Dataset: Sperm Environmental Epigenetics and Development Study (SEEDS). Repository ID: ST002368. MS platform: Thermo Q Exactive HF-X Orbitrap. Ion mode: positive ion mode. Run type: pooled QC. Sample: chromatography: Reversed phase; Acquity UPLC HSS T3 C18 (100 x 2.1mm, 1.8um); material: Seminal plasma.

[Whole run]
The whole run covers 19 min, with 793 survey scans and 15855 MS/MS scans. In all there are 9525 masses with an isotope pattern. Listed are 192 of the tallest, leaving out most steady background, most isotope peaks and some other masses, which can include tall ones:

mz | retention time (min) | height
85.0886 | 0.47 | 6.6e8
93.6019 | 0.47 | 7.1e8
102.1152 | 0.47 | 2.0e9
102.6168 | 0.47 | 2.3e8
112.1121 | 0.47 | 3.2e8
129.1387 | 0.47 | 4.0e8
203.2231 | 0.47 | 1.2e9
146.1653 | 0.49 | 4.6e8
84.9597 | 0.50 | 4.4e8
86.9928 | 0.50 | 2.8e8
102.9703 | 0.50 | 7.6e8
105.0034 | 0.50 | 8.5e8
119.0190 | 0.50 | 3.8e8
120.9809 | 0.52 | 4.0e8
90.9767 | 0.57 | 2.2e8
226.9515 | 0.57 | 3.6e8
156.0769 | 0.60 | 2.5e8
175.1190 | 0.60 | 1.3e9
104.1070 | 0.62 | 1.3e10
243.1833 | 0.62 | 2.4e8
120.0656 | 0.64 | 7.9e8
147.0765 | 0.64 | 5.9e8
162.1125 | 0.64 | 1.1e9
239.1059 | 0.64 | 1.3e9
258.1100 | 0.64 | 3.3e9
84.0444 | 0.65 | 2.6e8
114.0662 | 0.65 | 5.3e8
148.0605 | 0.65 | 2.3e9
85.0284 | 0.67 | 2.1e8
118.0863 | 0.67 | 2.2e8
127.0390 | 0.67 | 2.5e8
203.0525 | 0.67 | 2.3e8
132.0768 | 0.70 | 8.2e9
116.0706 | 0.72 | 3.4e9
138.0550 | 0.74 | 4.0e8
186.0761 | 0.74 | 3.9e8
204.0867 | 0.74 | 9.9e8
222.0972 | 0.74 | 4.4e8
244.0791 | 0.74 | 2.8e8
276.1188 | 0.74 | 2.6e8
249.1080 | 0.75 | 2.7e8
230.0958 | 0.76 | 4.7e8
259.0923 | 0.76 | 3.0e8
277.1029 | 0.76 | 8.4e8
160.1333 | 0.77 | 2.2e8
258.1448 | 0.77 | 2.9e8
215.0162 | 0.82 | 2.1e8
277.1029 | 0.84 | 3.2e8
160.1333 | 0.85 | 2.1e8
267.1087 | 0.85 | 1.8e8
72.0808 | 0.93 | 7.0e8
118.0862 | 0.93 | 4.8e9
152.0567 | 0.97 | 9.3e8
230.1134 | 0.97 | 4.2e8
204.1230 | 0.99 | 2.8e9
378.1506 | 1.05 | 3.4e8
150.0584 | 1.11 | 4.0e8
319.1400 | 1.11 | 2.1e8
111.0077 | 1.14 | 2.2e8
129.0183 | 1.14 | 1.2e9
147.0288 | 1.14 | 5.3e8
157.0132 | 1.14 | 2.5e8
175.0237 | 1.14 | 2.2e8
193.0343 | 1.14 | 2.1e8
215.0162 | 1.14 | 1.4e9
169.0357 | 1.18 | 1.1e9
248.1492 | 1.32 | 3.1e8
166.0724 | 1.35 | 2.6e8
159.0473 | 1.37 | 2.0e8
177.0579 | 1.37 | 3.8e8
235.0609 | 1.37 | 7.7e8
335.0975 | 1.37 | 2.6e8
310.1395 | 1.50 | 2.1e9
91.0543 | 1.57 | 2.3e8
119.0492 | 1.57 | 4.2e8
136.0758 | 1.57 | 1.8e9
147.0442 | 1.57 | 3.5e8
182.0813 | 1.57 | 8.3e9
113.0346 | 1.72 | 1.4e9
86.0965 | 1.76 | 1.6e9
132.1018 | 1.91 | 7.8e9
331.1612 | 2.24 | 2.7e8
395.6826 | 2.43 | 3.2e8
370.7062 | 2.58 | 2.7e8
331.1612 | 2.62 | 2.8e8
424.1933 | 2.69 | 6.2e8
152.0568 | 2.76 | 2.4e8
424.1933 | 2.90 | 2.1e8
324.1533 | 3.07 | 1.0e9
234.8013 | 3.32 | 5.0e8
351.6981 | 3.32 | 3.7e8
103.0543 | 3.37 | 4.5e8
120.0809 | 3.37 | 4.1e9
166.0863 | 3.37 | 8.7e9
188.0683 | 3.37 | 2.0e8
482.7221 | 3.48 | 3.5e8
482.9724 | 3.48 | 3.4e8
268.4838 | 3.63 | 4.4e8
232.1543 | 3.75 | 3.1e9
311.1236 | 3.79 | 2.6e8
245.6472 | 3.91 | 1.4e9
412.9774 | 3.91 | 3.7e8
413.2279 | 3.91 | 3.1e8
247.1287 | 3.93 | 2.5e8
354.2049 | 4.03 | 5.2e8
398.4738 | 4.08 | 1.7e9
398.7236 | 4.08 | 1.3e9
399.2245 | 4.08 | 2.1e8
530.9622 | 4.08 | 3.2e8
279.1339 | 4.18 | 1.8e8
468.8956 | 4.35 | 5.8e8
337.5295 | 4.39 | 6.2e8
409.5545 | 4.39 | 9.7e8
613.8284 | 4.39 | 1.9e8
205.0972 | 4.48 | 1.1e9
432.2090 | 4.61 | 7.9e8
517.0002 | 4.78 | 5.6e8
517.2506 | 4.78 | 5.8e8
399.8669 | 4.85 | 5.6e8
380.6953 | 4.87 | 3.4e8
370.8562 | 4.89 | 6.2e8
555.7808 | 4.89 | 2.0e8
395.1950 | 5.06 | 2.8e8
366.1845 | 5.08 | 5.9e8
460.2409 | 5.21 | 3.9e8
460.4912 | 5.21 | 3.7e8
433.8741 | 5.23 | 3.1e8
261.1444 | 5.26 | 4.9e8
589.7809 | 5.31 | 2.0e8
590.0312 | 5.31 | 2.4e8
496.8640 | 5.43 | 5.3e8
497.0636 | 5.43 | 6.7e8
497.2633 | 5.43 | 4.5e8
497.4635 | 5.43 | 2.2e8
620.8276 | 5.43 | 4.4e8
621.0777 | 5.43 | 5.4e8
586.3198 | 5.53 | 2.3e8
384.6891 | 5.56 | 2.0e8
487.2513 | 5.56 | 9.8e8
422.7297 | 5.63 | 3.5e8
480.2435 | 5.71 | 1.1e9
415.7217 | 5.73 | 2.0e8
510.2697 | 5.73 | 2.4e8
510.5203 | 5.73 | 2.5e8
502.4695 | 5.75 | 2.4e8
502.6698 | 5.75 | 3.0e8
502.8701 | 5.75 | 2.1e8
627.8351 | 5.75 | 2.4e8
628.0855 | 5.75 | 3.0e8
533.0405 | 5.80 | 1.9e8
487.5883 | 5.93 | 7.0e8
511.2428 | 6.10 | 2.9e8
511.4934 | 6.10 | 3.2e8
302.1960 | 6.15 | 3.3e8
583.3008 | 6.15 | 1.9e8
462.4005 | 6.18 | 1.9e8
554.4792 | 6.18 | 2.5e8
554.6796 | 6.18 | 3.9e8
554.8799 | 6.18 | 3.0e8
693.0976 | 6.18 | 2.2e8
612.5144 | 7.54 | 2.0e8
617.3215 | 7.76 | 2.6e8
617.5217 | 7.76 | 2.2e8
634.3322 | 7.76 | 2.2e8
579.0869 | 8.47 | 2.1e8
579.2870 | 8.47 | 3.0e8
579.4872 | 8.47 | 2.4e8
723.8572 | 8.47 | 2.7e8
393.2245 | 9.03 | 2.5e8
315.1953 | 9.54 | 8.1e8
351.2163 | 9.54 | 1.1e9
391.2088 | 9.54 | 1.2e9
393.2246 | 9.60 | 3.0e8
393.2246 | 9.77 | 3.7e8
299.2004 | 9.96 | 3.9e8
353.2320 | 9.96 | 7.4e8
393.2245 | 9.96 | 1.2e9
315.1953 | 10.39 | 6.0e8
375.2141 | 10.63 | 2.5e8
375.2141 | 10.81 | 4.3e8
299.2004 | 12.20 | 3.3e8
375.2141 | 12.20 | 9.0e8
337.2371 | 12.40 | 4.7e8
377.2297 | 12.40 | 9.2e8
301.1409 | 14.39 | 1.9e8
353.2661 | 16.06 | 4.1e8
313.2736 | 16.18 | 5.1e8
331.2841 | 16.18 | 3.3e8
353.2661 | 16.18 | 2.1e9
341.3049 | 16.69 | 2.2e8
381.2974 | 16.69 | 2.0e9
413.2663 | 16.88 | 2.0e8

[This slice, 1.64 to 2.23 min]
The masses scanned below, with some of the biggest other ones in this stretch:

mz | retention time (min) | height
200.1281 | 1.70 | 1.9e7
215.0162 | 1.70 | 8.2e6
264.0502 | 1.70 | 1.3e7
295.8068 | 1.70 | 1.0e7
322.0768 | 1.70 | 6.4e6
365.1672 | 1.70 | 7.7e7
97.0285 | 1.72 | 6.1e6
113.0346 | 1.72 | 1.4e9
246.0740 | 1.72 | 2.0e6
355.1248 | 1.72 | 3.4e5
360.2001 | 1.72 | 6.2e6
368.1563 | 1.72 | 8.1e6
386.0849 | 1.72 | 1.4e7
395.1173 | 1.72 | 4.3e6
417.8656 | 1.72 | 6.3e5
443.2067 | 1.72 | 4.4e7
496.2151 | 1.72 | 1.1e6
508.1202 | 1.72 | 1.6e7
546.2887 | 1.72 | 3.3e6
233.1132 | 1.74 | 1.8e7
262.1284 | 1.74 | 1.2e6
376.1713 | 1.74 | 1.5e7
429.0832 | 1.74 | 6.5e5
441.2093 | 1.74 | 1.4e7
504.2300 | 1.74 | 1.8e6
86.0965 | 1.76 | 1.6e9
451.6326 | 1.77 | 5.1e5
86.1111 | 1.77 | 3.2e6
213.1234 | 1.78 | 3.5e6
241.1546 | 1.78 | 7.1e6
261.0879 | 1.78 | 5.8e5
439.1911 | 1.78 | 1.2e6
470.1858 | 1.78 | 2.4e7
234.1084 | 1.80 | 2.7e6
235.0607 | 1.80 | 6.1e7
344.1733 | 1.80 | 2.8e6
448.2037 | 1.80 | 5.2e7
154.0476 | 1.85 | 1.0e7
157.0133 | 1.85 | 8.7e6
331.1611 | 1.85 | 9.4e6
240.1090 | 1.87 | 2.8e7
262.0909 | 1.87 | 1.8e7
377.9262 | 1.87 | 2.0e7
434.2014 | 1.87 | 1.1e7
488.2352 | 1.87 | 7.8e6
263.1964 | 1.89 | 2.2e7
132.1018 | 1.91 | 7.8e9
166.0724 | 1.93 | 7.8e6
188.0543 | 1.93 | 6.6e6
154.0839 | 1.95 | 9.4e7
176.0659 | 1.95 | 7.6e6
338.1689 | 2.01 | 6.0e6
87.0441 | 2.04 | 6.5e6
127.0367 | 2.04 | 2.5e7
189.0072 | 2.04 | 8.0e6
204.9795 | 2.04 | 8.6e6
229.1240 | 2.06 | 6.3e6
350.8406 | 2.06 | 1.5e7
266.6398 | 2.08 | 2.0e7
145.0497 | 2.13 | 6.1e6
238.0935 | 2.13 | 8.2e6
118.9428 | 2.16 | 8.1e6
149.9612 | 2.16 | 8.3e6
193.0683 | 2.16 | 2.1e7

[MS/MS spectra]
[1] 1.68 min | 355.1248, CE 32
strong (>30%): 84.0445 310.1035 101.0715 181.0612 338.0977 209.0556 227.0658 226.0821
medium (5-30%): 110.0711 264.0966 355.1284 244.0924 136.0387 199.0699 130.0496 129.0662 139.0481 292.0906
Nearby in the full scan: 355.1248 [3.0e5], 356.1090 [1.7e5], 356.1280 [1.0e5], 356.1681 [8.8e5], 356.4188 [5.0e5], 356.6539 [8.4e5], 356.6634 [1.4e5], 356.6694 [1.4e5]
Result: Composition C14H19N4O7+; not identified further.

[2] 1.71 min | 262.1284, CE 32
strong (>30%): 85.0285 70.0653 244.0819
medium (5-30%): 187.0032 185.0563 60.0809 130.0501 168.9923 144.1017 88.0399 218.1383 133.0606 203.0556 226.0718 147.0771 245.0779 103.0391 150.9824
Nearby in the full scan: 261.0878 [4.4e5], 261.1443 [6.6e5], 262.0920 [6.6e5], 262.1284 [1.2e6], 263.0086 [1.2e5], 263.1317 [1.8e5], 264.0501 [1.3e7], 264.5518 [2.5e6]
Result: [M+H]+ of CAR 4:1;O2, C11H19NO6 (rule-based lipid annotation).

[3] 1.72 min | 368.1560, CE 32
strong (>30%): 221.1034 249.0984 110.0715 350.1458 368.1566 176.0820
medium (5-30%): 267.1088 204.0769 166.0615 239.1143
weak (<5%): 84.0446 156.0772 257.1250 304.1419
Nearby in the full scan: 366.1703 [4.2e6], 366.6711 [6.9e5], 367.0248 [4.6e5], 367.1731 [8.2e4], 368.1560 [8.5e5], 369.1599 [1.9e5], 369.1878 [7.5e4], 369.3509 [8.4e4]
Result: Fragments: 249.0984 C11H13N4O3+, 221.1034 C10H13N4O2+. Composition C15H22N5O6+; not identified further. Likely class: Polypeptides.
Chance of each structure:
CC(O)C(NC(=O)C(Cc1cnc[nH]1)NC(=O)C(N)CCC(=O)O)C(=O)O as [M+H-H2O]+ 0.18
O=C1CCC(C(=O)NC(Cc2cnc[nH]2)C(=O)NC(CCO)C(=O)O)N1 as [M+H]+ (in silico) 0.03
other 0.79

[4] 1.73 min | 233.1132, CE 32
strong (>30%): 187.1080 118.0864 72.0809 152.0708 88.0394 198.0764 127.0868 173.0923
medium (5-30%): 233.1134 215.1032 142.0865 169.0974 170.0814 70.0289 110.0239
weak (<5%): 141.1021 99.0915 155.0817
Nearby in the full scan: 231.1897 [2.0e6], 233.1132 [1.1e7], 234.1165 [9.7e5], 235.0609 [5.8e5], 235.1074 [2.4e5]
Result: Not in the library, but it fragments like aspartylleucine (CC(C)CC(NC(=O)C(N)CC(=O)O)C(=O)O) offset by -14.0157 = -CH2. (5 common, 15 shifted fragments) So [M+H]+ of C9H16N2O5. Most simply one CH2 fewer (demethylated form or lower homolog), position undetermined. Treat the relationship as a lead only.

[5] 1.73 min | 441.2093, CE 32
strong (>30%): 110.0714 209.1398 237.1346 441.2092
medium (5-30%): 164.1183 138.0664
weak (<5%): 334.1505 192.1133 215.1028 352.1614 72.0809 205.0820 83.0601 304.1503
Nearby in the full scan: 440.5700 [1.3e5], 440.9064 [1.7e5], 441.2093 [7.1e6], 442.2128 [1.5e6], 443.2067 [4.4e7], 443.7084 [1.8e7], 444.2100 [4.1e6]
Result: C18H29N6O7+; most likely C18H28N6O7 as [M+H]+. No structure assigned. Likely class: Polypeptides.
Chance of each structure for C18H28N6O7 [M+H]+:
CC(NC(=O)C(CC(=O)O)NC(=O)C(NC(=O)C(N)Cc1cnc[nH]1)C(C)C)C(=O)O (in silico) 0.21
other 0.79

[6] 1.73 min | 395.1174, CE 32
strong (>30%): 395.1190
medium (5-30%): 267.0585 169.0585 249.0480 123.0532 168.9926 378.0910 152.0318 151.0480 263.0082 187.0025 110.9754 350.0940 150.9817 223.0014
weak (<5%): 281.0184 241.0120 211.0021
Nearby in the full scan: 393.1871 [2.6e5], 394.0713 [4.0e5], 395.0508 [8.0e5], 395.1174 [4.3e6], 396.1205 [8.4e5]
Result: Fragments: 378.0910 C14H17N3NaO8+, 267.0585 C9H12N2NaO6+, 249.0480 C9H10N2NaO5+, 169.0585 C5H10N2NaO3+, 152.0318 C5H7NNaO3+, 123.0532 C4H8N2NaO+. C14H20N4NaO8+; most likely C14H20N4O8 as [M+Na]+. No structure assigned.
Chance of each structure for C14H20N4O8 [M+Na]+:
NC(=O)CCC(NC(=O)C(CC(=O)O)NC(=O)C1CCC(=O)N1)C(=O)O (in silico) 0.13
other 0.87

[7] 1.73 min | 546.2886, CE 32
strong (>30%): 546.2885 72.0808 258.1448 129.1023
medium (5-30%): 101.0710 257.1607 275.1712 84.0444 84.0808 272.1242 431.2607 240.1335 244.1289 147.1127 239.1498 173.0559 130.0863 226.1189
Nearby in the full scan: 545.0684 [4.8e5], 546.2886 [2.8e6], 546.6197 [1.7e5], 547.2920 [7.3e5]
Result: C22H40N7O9+; most likely C22H39N7O9 as [M+H]+. No structure assigned. Likely class: Polypeptides.
Chance of each structure for C22H39N7O9 [M+H]+:
CC(C)C(NC(=O)CNC(=O)C(N)CC(=O)O)C(=O)NC(CCC(N)=O)C(=O)NC(CCCCN)C(=O)O (in silico) 0.21
other 0.79

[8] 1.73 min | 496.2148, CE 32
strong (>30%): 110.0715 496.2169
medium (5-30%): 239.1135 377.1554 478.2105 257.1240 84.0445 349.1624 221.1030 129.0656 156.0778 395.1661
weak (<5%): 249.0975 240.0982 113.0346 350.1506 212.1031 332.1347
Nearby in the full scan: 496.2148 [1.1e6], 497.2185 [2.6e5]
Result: C20H30N7O8+; most likely C20H29N7O8 as [M+H]+. No structure assigned. Likely class: Polypeptides.
Chance of each structure for C20H29N7O8 [M+H]+:
CC(O)C(NC(=O)C(Cc1cnc[nH]1)NC(=O)C(CCC(N)=O)NC(=O)C1CCC(=O)N1)C(=O)O (in silico) 0.11
other 0.89

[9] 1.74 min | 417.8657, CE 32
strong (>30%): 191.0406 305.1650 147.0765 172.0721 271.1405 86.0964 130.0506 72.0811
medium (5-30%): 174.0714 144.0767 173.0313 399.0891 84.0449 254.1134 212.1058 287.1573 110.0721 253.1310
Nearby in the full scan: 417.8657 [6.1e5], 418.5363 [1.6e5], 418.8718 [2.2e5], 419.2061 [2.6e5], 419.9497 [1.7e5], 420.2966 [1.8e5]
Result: Low-mass fragments fit 172.0721 C6H10N3O3+, 147.0765 C5H11N2O3+, 144.0767 C5H10N3O2+, 86.0964 C5H12N+, 72.0811 C4H10N+. Formula: undetermined. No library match.

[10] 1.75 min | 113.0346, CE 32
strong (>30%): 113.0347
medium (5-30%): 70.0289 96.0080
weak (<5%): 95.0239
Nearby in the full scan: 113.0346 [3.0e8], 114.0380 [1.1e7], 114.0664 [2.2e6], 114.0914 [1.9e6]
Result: Peaks explained: 96.0080 C4H2NO2+, 70.0289 C3H4NO+. Composition C4H5N2O2+; not identified further. Likely class: Diazines. Possibly formed in the source.

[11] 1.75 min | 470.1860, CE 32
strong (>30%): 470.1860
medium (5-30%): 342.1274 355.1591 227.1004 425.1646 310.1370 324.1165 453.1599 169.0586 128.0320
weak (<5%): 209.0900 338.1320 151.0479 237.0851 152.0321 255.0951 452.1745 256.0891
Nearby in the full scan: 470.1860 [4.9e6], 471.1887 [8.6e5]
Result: Fragments: 425.1646 C16H26N4NaO8+, 355.1591 C13H24N4NaO6+, 342.1274 C12H21N3NaO7+, 227.1004 C8H16N2NaO4+. C17H29N5NaO9+; most likely C17H29N5O9 as [M+Na]+. No structure assigned.
Chance of each structure for C17H29N5O9 [M+Na]+:
CC(C)C(NC(=O)C(N)CC(=O)O)C(=O)NC(CO)C(=O)NC(CCC(N)=O)C(=O)O (in silico) 0.14
other 0.86

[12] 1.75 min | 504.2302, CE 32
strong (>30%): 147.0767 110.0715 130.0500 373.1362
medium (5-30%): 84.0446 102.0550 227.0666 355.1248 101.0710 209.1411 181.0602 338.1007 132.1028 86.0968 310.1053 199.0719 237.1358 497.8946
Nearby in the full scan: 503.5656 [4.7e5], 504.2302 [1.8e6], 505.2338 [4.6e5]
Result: C20H34N5O10+; most likely C20H33N5O10 as [M+H]+. No structure assigned.

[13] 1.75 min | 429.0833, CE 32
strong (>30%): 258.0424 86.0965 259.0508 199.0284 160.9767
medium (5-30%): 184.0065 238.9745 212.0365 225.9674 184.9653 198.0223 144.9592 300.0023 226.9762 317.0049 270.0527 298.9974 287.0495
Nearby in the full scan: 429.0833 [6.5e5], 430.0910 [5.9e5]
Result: Likely iron adduct ion: FeC15H23N3O8+.

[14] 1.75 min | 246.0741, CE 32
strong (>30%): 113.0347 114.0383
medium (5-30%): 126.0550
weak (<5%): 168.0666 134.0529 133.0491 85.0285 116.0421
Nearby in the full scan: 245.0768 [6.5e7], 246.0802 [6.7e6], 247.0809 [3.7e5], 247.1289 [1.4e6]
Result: Low-mass fragments fit 126.0550 C6H8NO2+, 113.0347 C4H5N2O2+. Formula: undetermined. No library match. The spectrum may be mixed.

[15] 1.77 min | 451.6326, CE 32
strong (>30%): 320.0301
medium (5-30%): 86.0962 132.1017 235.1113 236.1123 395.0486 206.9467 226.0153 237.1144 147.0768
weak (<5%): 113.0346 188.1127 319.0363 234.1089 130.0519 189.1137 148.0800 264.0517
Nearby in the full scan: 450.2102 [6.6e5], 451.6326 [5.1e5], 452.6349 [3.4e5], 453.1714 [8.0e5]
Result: Low-mass fragments fit 147.0768 C5H11N2O3+, 132.1017 C6H14NO2+, 86.0962 C5H12N+. Formula: undetermined. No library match.

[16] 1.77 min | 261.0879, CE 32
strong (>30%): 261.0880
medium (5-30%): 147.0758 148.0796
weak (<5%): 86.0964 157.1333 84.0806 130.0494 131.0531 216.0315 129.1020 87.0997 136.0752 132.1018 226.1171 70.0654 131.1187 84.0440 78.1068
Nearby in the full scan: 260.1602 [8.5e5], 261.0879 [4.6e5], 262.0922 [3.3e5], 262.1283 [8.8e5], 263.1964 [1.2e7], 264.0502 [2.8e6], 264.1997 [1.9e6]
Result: Low-mass fragments fit 84.0440 C4H6NO+, 70.0654 C4H8N+. Formula: undetermined. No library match.

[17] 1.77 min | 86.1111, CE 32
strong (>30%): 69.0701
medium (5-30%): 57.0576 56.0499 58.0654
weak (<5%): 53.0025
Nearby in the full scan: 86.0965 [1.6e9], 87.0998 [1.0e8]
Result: Formula: undetermined. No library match. The spectrum may be mixed.

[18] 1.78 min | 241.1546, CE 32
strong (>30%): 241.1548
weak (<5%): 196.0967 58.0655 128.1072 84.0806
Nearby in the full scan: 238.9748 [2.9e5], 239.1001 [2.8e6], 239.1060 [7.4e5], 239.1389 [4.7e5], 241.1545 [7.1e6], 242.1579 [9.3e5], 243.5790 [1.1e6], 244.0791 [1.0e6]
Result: Composition C12H21N2O3+; not identified further.

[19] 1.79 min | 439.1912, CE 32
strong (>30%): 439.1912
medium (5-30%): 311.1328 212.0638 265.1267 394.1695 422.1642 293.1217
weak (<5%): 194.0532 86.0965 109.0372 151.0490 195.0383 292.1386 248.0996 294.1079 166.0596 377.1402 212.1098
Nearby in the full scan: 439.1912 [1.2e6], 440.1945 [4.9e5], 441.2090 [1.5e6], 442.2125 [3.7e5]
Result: C16H28N6NaO7+; most likely C16H28N6O7 as [M+Na]+. No structure assigned. Likely class: Polypeptides. Another ion of the same compound would help confirm this.

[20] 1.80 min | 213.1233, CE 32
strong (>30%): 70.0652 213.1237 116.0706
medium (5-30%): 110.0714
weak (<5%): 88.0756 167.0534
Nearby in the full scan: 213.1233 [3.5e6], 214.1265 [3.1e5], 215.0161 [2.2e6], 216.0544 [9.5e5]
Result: Fragments: 116.0706 C5H10NO2+, 70.0652 C4H8N+. [M+H]+ of C10H16N2O3; a weak lead is Pro-Pro, O=C(O)C1CCCN1C(=O)C1CCCN1 or something close to it. Likely class: Carboxylic acids and derivatives.

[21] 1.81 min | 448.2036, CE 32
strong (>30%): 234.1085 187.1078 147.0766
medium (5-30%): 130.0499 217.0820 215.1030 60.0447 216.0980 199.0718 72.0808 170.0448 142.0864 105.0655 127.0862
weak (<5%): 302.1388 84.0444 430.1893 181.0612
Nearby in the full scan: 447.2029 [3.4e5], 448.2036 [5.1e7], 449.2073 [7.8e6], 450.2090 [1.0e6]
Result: Elutes with scan 11, and the two masses fit one molecule, C17H29N5O9, as [M+Na]+ there and [M+H]+ here. So this ion is probably C17H30N5O9+.
Chance of each structure for C17H29N5O9 [M+H]+:
CC(C)C(NC(=O)C(N)CC(=O)O)C(=O)NC(CO)C(=O)NC(CCC(N)=O)C(=O)O (in silico) 0.18
other 0.82

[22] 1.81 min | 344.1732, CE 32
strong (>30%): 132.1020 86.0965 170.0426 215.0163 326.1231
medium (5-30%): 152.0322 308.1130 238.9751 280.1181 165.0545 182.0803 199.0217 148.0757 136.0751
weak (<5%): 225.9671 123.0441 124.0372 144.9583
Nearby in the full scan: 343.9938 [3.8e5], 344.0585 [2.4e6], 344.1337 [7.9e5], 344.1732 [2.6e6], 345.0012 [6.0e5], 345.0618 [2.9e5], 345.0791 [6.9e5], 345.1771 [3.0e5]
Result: Low-mass fragments fit 132.1020 C6H14NO2+, 86.0965 C5H12N+. Formula: undetermined. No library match. The spectrum may be mixed.

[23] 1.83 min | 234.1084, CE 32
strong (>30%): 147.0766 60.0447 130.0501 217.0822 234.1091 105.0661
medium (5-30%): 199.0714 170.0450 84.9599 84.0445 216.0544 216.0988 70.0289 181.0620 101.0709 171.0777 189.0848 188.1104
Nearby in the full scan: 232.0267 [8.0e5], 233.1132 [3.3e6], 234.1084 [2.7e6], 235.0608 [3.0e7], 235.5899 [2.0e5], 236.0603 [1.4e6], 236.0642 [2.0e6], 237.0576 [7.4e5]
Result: Composition C8H16N3O5+; not identified further. Likely class: Carboxylic acids and derivatives.

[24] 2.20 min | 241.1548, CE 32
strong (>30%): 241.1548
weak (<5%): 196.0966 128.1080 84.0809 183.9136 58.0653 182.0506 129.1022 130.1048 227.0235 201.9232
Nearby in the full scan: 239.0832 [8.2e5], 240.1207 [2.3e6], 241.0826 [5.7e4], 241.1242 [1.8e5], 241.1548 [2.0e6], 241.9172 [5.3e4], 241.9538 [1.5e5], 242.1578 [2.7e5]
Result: Losses from the precursor: C2H7N to 196.0966. Ion formula probably C12H21N2O3+.

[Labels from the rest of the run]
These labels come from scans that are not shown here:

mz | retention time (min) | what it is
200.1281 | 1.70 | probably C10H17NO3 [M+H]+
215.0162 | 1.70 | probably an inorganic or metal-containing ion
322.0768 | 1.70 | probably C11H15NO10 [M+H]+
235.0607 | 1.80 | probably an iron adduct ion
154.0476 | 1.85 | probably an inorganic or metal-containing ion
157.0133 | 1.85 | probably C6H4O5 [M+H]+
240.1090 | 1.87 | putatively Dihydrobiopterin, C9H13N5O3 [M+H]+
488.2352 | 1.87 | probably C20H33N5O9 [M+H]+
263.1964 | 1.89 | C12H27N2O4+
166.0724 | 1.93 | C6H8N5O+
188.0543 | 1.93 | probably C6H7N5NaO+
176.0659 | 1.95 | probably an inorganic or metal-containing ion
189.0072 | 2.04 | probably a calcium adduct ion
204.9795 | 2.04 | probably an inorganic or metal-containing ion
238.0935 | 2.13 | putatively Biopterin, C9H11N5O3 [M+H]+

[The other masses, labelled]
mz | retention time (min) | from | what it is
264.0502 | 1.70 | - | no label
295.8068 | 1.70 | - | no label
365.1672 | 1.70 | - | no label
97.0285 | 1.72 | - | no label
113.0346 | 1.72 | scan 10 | C4H5N2O2+
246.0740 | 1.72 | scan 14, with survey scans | probably an isotope peak of 245.0768
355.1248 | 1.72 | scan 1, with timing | C14H19N4O7+, probably an in-source fragment of the molecule that gives 504.2300 (C20H33N5O10)
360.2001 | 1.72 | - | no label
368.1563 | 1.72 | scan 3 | C15H22N5O6+
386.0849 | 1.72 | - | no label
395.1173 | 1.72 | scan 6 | probably C14H20N4O8 [M+Na]+
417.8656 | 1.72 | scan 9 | no label
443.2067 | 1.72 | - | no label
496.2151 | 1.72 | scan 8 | probably C20H29N7O8 [M+H]+
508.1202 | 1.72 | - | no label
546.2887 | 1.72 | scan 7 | probably C22H39N7O9 [M+H]+
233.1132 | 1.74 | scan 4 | probably C9H16N2O5 [M+H]+
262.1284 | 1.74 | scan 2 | CAR 4:1;O2, C11H19NO6 [M+H]+
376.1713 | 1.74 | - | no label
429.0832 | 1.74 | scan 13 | probably an iron adduct ion
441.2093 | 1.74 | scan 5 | probably C18H28N6O7 [M+H]+
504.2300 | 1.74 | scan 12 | probably C20H33N5O10 [M+H]+
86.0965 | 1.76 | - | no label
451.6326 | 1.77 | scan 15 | no label
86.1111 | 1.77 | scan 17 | no label
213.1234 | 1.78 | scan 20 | tentatively Pro-Pro or an isomer, C10H16N2O3 [M+H]+
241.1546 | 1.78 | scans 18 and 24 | C12H21N2O3+
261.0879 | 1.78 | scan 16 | no label
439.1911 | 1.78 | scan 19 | probably C16H28N6O7 [M+Na]+
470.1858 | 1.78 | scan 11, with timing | probably [M+Na]+ of the molecule that gives 448.2037 (C17H29N5O9)
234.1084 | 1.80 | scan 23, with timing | C8H16N3O5+, probably an in-source fragment of the molecule that gives 448.2037 (C17H29N5O9)
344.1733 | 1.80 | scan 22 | no label
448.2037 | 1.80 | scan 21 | probably C17H29N5O9 [M+H]+
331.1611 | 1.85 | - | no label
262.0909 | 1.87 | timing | probably [M+Na]+ of the molecule that gives 240.1090 (putatively Dihydrobiopterin)
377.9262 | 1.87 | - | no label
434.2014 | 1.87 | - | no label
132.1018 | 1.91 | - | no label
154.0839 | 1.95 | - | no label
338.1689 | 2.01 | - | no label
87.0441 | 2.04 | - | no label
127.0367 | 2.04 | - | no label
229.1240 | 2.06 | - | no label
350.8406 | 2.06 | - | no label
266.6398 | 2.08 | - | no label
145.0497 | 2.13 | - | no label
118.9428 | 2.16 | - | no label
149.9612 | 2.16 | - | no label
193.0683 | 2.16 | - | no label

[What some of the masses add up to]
- At 1.74 min, 2 masses probably come from one molecule, C20H33N5O10: 504.2300 [M+H]+ and 355.1248 fragment.
- At 1.80 min, 3 masses probably come from one molecule, C17H29N5O9: 448.2037 [M+H]+, 470.1858 [M+Na]+ and 234.1084 fragment.
- At 1.87 min, 2 masses probably come from one molecule, putatively Dihydrobiopterin (C9H13N5O3): 240.1090 [M+H]+ and 262.0909 [M+Na]+.